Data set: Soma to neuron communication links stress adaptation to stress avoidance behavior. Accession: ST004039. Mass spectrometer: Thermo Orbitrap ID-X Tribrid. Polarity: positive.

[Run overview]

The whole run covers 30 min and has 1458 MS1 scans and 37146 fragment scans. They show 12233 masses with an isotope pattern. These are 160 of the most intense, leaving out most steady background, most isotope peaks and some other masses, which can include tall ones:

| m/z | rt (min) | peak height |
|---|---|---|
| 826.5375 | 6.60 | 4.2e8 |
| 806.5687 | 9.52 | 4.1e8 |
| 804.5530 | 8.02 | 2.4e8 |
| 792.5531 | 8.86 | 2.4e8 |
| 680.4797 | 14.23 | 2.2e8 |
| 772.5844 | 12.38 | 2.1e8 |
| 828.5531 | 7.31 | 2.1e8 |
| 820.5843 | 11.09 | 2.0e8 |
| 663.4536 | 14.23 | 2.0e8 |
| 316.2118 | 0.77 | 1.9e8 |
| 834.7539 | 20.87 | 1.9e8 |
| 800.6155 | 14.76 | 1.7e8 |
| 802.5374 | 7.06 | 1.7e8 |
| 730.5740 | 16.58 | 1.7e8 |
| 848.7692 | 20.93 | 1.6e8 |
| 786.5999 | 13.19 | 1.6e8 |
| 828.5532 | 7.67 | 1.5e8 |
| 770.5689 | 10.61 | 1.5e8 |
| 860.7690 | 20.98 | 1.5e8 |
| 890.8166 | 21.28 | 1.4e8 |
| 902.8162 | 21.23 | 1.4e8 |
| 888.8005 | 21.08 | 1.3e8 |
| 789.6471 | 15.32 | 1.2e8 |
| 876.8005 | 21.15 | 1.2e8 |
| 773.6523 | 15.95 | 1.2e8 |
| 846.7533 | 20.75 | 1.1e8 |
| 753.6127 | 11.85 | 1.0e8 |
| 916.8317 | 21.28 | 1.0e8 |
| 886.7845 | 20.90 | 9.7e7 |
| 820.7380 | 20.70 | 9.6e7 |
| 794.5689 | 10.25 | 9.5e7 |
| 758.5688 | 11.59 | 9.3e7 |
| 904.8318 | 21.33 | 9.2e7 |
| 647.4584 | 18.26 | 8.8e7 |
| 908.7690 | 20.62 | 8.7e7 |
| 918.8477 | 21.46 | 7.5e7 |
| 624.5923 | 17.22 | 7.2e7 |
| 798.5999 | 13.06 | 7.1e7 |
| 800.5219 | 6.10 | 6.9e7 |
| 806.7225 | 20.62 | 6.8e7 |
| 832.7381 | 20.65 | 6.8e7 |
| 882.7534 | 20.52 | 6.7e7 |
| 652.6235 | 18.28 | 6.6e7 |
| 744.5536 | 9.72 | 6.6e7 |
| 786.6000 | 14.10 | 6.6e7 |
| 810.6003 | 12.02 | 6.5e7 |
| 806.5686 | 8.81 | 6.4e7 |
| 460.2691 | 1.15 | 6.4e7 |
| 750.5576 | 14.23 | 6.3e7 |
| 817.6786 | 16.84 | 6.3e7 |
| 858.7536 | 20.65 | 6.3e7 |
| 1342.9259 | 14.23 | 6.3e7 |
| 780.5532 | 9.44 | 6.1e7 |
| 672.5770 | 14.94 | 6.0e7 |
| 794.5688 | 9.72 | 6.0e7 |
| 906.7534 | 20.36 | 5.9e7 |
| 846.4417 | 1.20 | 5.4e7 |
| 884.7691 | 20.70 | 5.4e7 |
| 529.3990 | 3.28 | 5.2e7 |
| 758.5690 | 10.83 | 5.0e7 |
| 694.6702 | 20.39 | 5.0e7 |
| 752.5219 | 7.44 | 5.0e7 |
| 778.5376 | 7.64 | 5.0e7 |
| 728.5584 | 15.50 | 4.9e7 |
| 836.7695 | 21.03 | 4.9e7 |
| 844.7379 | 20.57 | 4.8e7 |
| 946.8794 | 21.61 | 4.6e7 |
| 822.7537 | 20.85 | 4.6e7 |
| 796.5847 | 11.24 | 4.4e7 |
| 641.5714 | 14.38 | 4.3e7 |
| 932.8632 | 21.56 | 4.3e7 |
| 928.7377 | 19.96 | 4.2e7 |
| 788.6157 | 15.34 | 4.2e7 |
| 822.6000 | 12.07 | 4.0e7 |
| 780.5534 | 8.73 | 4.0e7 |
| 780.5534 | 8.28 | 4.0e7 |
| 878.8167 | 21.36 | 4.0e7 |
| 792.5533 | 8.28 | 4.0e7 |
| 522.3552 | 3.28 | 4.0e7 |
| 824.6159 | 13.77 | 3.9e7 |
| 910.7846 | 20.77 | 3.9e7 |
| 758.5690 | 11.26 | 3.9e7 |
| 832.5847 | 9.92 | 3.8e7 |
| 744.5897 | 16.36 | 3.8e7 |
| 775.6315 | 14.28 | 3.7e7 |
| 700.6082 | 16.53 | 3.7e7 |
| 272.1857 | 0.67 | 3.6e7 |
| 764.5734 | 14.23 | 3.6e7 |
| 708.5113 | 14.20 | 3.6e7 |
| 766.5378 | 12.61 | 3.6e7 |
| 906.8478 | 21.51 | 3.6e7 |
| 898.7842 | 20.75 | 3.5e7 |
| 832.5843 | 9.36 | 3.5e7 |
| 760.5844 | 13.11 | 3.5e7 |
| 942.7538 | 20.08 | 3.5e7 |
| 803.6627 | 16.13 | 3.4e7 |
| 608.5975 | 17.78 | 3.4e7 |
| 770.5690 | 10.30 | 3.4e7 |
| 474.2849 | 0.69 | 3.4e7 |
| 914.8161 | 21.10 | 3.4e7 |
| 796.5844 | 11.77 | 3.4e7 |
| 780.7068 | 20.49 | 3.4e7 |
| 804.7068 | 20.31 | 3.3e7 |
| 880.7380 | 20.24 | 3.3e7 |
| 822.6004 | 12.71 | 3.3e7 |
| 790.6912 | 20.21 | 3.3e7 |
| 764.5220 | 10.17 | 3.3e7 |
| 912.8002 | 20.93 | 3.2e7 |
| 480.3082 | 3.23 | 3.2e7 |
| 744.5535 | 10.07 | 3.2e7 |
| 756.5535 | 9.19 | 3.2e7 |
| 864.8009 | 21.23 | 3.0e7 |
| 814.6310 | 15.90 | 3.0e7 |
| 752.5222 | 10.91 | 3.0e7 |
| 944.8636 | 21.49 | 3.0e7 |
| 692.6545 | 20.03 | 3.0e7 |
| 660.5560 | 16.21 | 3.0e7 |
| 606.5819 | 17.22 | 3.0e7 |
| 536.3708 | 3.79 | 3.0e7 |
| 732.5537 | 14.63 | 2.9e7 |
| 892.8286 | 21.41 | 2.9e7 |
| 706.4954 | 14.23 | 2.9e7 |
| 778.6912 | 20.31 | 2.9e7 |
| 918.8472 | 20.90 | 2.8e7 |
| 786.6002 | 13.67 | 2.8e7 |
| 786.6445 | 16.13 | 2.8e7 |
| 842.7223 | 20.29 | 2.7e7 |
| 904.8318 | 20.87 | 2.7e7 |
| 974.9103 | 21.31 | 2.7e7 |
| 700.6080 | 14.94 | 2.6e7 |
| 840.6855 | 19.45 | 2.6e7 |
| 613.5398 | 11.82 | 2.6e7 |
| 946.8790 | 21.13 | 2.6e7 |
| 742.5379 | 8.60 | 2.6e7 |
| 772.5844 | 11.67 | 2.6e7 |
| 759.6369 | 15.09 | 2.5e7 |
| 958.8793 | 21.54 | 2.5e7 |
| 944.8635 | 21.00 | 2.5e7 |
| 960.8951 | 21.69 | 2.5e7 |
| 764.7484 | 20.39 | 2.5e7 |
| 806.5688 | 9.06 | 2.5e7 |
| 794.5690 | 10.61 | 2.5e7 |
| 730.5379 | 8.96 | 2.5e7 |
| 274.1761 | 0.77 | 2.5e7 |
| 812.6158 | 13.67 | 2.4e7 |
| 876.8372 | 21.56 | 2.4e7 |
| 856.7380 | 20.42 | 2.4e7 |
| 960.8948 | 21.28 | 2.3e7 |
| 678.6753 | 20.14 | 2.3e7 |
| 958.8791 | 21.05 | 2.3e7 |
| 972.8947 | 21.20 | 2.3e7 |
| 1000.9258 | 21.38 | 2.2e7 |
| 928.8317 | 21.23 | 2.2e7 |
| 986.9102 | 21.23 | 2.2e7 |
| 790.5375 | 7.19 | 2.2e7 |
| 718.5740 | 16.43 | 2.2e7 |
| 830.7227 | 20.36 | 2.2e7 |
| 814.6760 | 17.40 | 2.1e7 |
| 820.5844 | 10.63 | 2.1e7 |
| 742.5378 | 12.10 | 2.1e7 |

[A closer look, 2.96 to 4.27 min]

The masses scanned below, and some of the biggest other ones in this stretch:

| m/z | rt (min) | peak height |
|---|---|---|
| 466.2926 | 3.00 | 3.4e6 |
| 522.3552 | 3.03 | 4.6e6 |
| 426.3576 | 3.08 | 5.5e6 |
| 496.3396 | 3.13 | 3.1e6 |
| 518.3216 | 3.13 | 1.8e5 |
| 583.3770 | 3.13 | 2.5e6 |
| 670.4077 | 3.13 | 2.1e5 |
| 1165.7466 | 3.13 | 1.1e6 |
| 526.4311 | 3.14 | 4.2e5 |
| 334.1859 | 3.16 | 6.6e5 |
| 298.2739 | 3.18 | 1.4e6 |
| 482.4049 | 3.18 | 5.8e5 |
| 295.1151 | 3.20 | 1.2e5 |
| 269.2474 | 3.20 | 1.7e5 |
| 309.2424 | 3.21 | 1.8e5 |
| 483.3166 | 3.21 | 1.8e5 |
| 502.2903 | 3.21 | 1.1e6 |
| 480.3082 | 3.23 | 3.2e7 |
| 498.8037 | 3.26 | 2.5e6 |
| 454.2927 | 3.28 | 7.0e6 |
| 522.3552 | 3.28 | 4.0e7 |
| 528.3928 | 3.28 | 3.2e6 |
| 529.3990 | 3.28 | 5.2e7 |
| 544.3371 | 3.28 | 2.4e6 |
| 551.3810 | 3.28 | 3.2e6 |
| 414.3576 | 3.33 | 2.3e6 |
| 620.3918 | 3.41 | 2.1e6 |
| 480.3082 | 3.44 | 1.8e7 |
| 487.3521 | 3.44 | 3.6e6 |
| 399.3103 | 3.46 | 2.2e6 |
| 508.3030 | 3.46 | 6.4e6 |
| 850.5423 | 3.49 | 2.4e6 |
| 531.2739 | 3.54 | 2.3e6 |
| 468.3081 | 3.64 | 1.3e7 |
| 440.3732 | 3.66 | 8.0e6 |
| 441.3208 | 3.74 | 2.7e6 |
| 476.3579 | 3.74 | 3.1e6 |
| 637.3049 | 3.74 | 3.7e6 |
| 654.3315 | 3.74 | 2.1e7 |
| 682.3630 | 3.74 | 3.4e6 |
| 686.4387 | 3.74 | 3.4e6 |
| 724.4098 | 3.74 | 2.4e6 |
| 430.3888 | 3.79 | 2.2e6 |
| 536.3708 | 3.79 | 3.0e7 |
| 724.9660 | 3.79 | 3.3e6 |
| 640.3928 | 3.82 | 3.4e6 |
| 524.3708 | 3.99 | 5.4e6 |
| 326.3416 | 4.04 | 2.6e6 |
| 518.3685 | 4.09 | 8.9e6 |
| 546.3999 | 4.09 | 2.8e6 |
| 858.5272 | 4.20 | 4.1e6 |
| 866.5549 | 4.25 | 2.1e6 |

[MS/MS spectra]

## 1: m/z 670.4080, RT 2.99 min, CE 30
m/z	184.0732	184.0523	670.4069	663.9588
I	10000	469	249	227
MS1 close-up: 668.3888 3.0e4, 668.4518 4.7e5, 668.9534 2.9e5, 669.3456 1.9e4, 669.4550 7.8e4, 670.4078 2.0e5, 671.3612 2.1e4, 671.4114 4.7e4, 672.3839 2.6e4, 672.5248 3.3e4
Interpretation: Best ion formula, uncertain: C35H61NO9P+. This scan alone may not settle the call. Estimated probability 0.82.
Peaks: m/z 670.4069 C35H61NO9P+ precursor | m/z 184.0732 C5H15NO4P+

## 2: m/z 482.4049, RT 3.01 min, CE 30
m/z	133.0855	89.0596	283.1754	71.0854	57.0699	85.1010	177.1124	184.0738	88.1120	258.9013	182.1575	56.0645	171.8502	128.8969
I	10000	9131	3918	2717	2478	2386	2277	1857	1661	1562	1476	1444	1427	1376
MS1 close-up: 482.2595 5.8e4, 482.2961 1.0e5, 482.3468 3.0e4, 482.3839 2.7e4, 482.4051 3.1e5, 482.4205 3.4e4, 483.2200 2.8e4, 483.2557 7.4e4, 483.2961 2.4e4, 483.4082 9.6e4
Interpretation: Likely formula C25H52O7 ([M+NH4]+, ion C25H56NO7+). Estimated probability 0.96. Likely class: Organooxygen compounds.
Peaks: m/z 283.1754 C12H27O7+ (loss of C13H29N) | m/z 85.1010 C6H13+ | m/z 71.0854 C5H11+ | m/z 57.0699 C4H9+
Chance of each structure for C25H52O7 [M+NH4]+: CCCCCCCCCCCCCOCCOCCOCCOCCOCCOCCO (48%) | something else (52%)

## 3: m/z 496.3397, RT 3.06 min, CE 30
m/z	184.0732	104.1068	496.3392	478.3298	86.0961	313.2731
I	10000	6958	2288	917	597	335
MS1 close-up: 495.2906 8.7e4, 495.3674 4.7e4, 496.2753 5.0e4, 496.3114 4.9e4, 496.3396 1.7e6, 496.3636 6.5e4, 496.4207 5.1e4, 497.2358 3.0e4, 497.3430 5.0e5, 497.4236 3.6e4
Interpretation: Lipid: LPC 16:0 (C24H50NO7P, [M+H]+). The spectrum gives chain length, not branching or attachment site.
Peaks: m/z 496.3392 C24H51NO7P+ precursor | m/z 184.0732 C5H15NO4P+ | m/z 104.1068 C5H14NO+ | m/z 86.0961 C5H12N+

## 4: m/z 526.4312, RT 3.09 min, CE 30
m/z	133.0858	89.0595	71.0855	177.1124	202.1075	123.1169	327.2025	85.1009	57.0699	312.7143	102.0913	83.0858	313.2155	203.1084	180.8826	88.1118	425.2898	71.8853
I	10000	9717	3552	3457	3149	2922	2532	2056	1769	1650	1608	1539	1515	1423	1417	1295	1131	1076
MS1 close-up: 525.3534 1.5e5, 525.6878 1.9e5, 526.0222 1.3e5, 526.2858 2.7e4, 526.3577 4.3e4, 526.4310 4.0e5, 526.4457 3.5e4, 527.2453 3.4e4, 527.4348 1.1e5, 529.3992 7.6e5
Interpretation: Composition C27H60NO8+; not identified further. Estimated probability 1.00. Likely class: Organooxygen compounds.
Peaks: m/z 202.1075 C9H16NO4+ | m/z 123.1169 C9H15+ | m/z 85.1009 C6H13+ | m/z 83.0858 C6H11+ | m/z 71.0855 C5H11+ | m/z 57.0699 C4H9+

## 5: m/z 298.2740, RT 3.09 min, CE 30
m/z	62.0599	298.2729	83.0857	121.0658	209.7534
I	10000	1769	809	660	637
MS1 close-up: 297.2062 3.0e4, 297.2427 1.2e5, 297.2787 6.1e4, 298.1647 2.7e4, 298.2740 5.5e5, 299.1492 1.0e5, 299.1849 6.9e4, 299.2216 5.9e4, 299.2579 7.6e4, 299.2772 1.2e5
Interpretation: Composition C18H36NO2+; not identified further. Estimated probability 0.99. Likely class: Organonitrogen compounds.
Peaks: m/z 298.2729 C18H36NO2+ precursor | m/z 83.0857 C6H11+ | m/z 62.0599 C2H8NO+

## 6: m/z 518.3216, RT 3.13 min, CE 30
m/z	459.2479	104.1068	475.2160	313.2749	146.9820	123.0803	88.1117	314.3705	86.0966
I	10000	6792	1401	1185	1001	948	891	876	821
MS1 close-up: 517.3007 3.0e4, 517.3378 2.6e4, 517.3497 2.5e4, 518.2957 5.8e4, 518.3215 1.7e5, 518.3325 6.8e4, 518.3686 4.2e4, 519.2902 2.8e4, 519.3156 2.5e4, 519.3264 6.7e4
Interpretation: Comes out with scan 3, and the two masses fit one molecule, C24H50NO7P, as [M+H]+ there and [M+Na]+ here. Lipid LPC 16:0 (C24H50NO7P, [M+Na]+), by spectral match. Compound class: lysophosphatidylcholine.
Peaks: m/z 459.2479 C21H41NaO7P+ (loss of C3H9N) | m/z 313.2749 C22H35N+• | m/z 146.9820 C2H5NaO4P+ | m/z 104.1068 C5H14NO+ | m/z 86.0966 C5H12N+

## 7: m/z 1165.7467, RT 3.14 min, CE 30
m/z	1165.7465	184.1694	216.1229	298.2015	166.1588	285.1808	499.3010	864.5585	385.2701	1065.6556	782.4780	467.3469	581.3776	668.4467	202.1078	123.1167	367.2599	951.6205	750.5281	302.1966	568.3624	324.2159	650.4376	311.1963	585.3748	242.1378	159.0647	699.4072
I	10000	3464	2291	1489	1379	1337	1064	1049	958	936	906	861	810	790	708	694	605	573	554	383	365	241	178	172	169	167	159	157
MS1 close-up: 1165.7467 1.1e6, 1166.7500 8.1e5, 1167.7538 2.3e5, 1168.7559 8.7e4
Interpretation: By mass alone: 166.1588 C11H20N+, 123.1167 C9H15+.

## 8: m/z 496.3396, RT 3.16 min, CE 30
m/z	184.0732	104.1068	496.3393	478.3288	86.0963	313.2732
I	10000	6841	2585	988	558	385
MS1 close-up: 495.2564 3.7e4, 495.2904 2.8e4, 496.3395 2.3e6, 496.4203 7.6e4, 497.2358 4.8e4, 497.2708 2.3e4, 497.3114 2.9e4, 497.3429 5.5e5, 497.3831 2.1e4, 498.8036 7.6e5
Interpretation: Lipid: LPC 16:0 (C24H50NO7P, [M+H]+). The spectrum gives chain length, not branching or attachment site.
Peaks: m/z 496.3393 C24H51NO7P+ precursor | m/z 478.3288 C24H49NO6P+ (loss of H2O) | m/z 184.0732 C5H15NO4P+ | m/z 104.1068 C5H14NO+ | m/z 86.0963 C5H12N+

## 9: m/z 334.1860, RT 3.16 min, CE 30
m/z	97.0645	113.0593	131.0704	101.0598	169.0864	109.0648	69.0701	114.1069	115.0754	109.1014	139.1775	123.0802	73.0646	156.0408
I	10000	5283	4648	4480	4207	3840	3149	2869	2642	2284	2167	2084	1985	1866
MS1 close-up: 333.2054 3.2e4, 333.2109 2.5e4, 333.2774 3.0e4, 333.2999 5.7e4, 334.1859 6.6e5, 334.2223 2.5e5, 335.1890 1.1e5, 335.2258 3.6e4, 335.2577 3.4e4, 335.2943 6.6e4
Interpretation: Composition C15H28NO7+; not identified further. Estimated probability 0.97.
Peaks: m/z 169.0864 C9H13O3+ (loss of C6H15NO4) | m/z 156.0408 C7H8O4+• | m/z 131.0704 C6H11O3+ | m/z 123.0802 C8H11O+ | m/z 115.0754 C6H11O2+ | m/z 113.0593 C6H9O2+ | m/z 109.1014 C8H13+ | m/z 109.0648 C7H9O+ | m/z 101.0598 C5H9O2+ | m/z 97.0645 C6H9O+ | m/z 73.0646 C4H9O+ | m/z 69.0701 C5H9+

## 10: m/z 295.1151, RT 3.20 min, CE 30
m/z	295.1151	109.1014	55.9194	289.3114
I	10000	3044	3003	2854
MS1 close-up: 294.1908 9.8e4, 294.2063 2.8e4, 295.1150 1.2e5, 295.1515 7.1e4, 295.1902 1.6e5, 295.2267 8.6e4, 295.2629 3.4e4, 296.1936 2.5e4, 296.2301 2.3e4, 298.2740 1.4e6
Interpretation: Best ion formula, uncertain: C13H20NaO6+. Another ion of the same compound would help confirm this. The spectrum may be mixed.

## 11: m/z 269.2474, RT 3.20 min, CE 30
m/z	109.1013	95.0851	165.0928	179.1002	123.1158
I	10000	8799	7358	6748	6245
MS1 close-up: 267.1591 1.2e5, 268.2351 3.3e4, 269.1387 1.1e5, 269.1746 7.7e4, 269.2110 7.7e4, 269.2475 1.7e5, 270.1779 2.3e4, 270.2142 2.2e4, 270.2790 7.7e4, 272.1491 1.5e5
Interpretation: Composition C17H33O2+; not identified further. Estimated probability 0.97.
Peaks: m/z 123.1158 C9H15+ (loss of C8H18O2) | m/z 109.1013 C8H13+ (loss of C9H20O2) | m/z 95.0851 C7H11+ (loss of C10H22O2)
Chance of each structure for C17H32O2 [M+H]+: CC1CC(CC2CC(C)C(O)C(C)C2)CC(C)C1O (5%) | 2,4-Heptadecanedione, CCCCCCCCCCCCCC(=O)CC(C)=O (5%) | something else (90%)

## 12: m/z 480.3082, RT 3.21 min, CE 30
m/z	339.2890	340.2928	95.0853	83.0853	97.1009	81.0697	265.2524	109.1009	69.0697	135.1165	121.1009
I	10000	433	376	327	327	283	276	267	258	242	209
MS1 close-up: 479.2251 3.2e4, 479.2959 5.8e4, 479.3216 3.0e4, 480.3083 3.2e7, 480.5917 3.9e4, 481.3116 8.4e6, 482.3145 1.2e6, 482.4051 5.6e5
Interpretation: LPE 18:1, C23H46NO7P, [M+H]+; lysophosphatidylethanolamine by its class-specific fragments.
Peaks: m/z 339.2890 C21H39O3+ (loss of C2H8NO4P)

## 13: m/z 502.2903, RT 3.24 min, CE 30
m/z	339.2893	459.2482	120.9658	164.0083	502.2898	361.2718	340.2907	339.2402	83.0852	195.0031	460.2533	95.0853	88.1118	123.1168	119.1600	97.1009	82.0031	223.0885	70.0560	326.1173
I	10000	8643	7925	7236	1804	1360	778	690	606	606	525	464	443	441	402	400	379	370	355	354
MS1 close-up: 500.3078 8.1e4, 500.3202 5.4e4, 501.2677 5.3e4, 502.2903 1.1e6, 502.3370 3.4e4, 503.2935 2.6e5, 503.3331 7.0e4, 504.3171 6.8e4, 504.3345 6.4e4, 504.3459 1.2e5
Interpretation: Elutes with scan 12, and together they fit one molecule, C23H46NO7P, as [M+H]+ there and [M+Na]+ here. The ion is then C23H46NNaO7P+.
Peaks: m/z 502.2898 C23H46NNaO7P+ precursor | m/z 459.2482 C21H41NaO7P+ (loss of C2H5N) | m/z 339.2893 C21H39O3+ (loss of C2H7NNaO4P) | m/z 195.0031 C3H9NaO6P+ | m/z 164.0083 C2H8NNaO4P+ | m/z 123.1168 C9H15+ | m/z 97.1009 C7H13+ | m/z 95.0853 C7H11+ | m/z 88.1118 C5H14N+ | m/z 83.0852 C6H11+

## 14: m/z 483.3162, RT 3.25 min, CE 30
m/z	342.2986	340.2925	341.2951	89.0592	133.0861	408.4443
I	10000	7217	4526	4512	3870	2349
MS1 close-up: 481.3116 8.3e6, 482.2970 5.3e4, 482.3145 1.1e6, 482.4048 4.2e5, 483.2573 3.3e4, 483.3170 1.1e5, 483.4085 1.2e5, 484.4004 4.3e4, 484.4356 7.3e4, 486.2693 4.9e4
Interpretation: By mass alone: 133.0861 C6H13O3+, 89.0592 C4H9O2+. The spectrum may be mixed.

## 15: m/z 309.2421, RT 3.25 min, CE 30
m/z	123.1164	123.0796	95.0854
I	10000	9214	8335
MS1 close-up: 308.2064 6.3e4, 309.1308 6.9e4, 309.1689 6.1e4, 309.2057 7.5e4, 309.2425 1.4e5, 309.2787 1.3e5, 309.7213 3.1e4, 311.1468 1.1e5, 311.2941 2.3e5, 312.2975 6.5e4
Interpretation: Composition C19H33O3+; not identified further. Estimated probability 0.98.
Peaks: m/z 123.1164 C9H15+ (loss of C10H18O3) | m/z 123.0796 C8H11O+ (loss of C11H22O2) | m/z 95.0854 C7H11+
Chance of each structure for C19H32O3 [M+H]+: CCCCC(CC)CC1(CC)C=C(CC)C(=CC(=O)OC)O1 (25%) | something else (75%)

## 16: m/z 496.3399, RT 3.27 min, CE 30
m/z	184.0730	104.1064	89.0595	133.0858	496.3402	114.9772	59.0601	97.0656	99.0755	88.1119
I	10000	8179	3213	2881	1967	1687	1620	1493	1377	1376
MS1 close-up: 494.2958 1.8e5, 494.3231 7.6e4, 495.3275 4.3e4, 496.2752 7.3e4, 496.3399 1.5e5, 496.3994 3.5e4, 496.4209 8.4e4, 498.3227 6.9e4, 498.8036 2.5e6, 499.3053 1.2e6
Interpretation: Composition C24H51NO7P+; not identified further. Estimated probability 0.99. Likely class: Glycerophospholipids. May be an in-source fragment.
Peaks: m/z 496.3402 C24H51NO7P+ precursor | m/z 184.0730 C5H15NO4P+ | m/z 104.1064 C5H14NO+ | m/z 97.0656 C6H9O+ | m/z 88.1119 C5H14N+

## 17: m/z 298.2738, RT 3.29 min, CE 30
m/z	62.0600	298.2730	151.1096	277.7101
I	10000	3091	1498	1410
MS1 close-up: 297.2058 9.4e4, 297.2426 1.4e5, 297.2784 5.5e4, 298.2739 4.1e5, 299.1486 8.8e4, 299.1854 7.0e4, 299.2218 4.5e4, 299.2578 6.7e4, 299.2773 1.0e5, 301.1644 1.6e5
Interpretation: Composition C18H36NO2+; not identified further. Estimated probability 0.97.
Peaks: m/z 298.2730 C18H36NO2+ precursor | m/z 62.0600 C2H8NO+

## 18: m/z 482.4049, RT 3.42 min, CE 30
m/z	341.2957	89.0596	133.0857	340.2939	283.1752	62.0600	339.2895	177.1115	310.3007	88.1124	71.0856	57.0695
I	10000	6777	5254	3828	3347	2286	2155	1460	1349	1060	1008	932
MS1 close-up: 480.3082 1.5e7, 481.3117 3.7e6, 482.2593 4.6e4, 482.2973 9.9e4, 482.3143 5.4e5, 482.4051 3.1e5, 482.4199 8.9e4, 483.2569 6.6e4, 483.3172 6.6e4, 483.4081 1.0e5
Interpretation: Composition C25H56NO7+; not identified further. Estimated probability 0.98. Likely class: Organooxygen compounds. The spectrum may be mixed.
Peaks: m/z 283.1752 C12H27O7+ (loss of C13H29N) | m/z 71.0856 C5H11+ | m/z 57.0695 C4H9+

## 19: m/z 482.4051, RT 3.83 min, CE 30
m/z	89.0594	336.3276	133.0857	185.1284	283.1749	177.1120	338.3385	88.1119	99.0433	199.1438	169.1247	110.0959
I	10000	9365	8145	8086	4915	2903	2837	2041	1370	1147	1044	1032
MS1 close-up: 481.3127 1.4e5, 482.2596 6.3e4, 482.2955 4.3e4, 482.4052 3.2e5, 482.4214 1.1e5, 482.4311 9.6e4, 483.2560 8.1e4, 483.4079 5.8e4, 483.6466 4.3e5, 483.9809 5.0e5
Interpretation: Best ion formula, uncertain: C25H56NO7+. Estimated probability 0.73. The spectrum may be mixed.
Peaks: m/z 283.1749 C12H27O7+ (loss of C13H29N) | m/z 99.0433 C5H7O2+

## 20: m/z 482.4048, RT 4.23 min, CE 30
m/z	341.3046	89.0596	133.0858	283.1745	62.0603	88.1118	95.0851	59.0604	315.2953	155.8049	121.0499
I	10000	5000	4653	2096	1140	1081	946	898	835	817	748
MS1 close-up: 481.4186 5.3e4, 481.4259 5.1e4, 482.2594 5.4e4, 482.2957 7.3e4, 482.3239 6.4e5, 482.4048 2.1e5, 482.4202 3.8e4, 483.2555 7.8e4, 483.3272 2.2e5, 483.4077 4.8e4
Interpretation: Likely formula C25H52O7 ([M+NH4]+, ion C25H56NO7+). Estimated probability 0.80. The spectrum may be mixed.
Peaks: m/z 283.1745 C12H27O7+ (loss of C13H29N) | m/z 121.0499 C4H9O4+ | m/z 95.0851 C7H11+

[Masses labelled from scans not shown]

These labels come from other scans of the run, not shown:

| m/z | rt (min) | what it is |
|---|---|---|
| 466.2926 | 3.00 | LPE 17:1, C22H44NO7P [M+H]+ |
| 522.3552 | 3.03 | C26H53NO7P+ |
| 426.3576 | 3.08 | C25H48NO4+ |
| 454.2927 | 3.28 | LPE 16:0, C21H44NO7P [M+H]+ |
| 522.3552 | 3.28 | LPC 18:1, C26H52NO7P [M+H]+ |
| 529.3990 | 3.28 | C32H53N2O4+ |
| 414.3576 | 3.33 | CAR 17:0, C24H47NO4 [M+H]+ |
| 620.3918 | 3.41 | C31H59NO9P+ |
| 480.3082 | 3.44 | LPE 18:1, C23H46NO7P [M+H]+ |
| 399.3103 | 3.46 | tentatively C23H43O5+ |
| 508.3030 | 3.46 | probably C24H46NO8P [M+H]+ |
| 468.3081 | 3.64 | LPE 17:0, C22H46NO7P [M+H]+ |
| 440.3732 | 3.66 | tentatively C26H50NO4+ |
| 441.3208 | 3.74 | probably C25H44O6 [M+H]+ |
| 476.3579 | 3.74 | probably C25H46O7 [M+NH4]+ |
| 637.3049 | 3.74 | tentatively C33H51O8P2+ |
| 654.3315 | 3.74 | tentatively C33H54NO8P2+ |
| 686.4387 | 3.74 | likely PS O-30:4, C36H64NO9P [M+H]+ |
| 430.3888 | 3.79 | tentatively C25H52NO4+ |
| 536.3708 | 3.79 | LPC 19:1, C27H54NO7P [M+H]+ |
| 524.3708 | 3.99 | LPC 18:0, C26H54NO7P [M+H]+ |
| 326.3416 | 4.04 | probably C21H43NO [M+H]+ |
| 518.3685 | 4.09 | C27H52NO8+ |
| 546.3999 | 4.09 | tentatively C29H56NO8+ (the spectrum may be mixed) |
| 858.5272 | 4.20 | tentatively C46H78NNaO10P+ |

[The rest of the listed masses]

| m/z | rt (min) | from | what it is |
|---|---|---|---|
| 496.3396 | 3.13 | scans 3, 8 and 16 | LPC 16:0, C24H50NO7P [M+H]+ |
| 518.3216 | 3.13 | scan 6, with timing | probably [M+Na]+ of the molecule that gives 496.3396 (LPC 16:0) |
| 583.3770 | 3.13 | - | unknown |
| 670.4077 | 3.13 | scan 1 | tentatively C35H61NO9P+ |
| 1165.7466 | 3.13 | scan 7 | unknown |
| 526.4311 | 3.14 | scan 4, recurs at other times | C27H60NO8+ (perhaps background, or a peak's tail) |
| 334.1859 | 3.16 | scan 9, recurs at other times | C15H28NO7+ (perhaps background, or a peak's tail) |
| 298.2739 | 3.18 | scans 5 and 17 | C18H36NO2+ |
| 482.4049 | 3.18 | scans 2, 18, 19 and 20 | probably C25H52O7 [M+NH4]+ |
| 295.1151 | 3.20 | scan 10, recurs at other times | tentatively C13H20NaO6+ (the spectrum may be mixed) (perhaps background, or a peak's tail) |
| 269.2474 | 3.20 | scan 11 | C17H33O2+ |
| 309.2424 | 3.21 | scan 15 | C19H33O3+ |
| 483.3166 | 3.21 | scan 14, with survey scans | probably an isotope peak of 480.3082 |
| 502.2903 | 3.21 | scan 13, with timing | probably [M+Na]+ of the molecule that gives 480.3082 (LPE 18:1) |
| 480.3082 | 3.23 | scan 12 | LPE 18:1, C23H46NO7P [M+H]+ |
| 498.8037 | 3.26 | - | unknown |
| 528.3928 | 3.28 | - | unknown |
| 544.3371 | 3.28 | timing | probably [M+Na]+ of the molecule that gives 522.3552 (LPC 18:1) |
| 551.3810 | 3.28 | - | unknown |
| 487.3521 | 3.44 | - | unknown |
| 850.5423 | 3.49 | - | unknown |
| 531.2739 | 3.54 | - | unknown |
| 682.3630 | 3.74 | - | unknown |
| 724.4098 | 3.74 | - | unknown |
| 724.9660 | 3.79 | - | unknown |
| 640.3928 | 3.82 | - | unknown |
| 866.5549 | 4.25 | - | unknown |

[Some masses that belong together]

- At 3.13 min, 2 masses probably come from one molecule, LPC 16:0 (C24H50NO7P): 496.3396 [M+H]+ and 518.3216 [M+Na]+.
- At 3.23 min, 2 masses probably come from one molecule, LPE 18:1 (C23H46NO7P): 480.3082 [M+H]+ and 502.2903 [M+Na]+.
- At 3.28 min, 2 masses probably come from one molecule, LPC 18:1 (C26H52NO7P): 522.3552 [M+H]+ and 544.3371 [M+Na]+.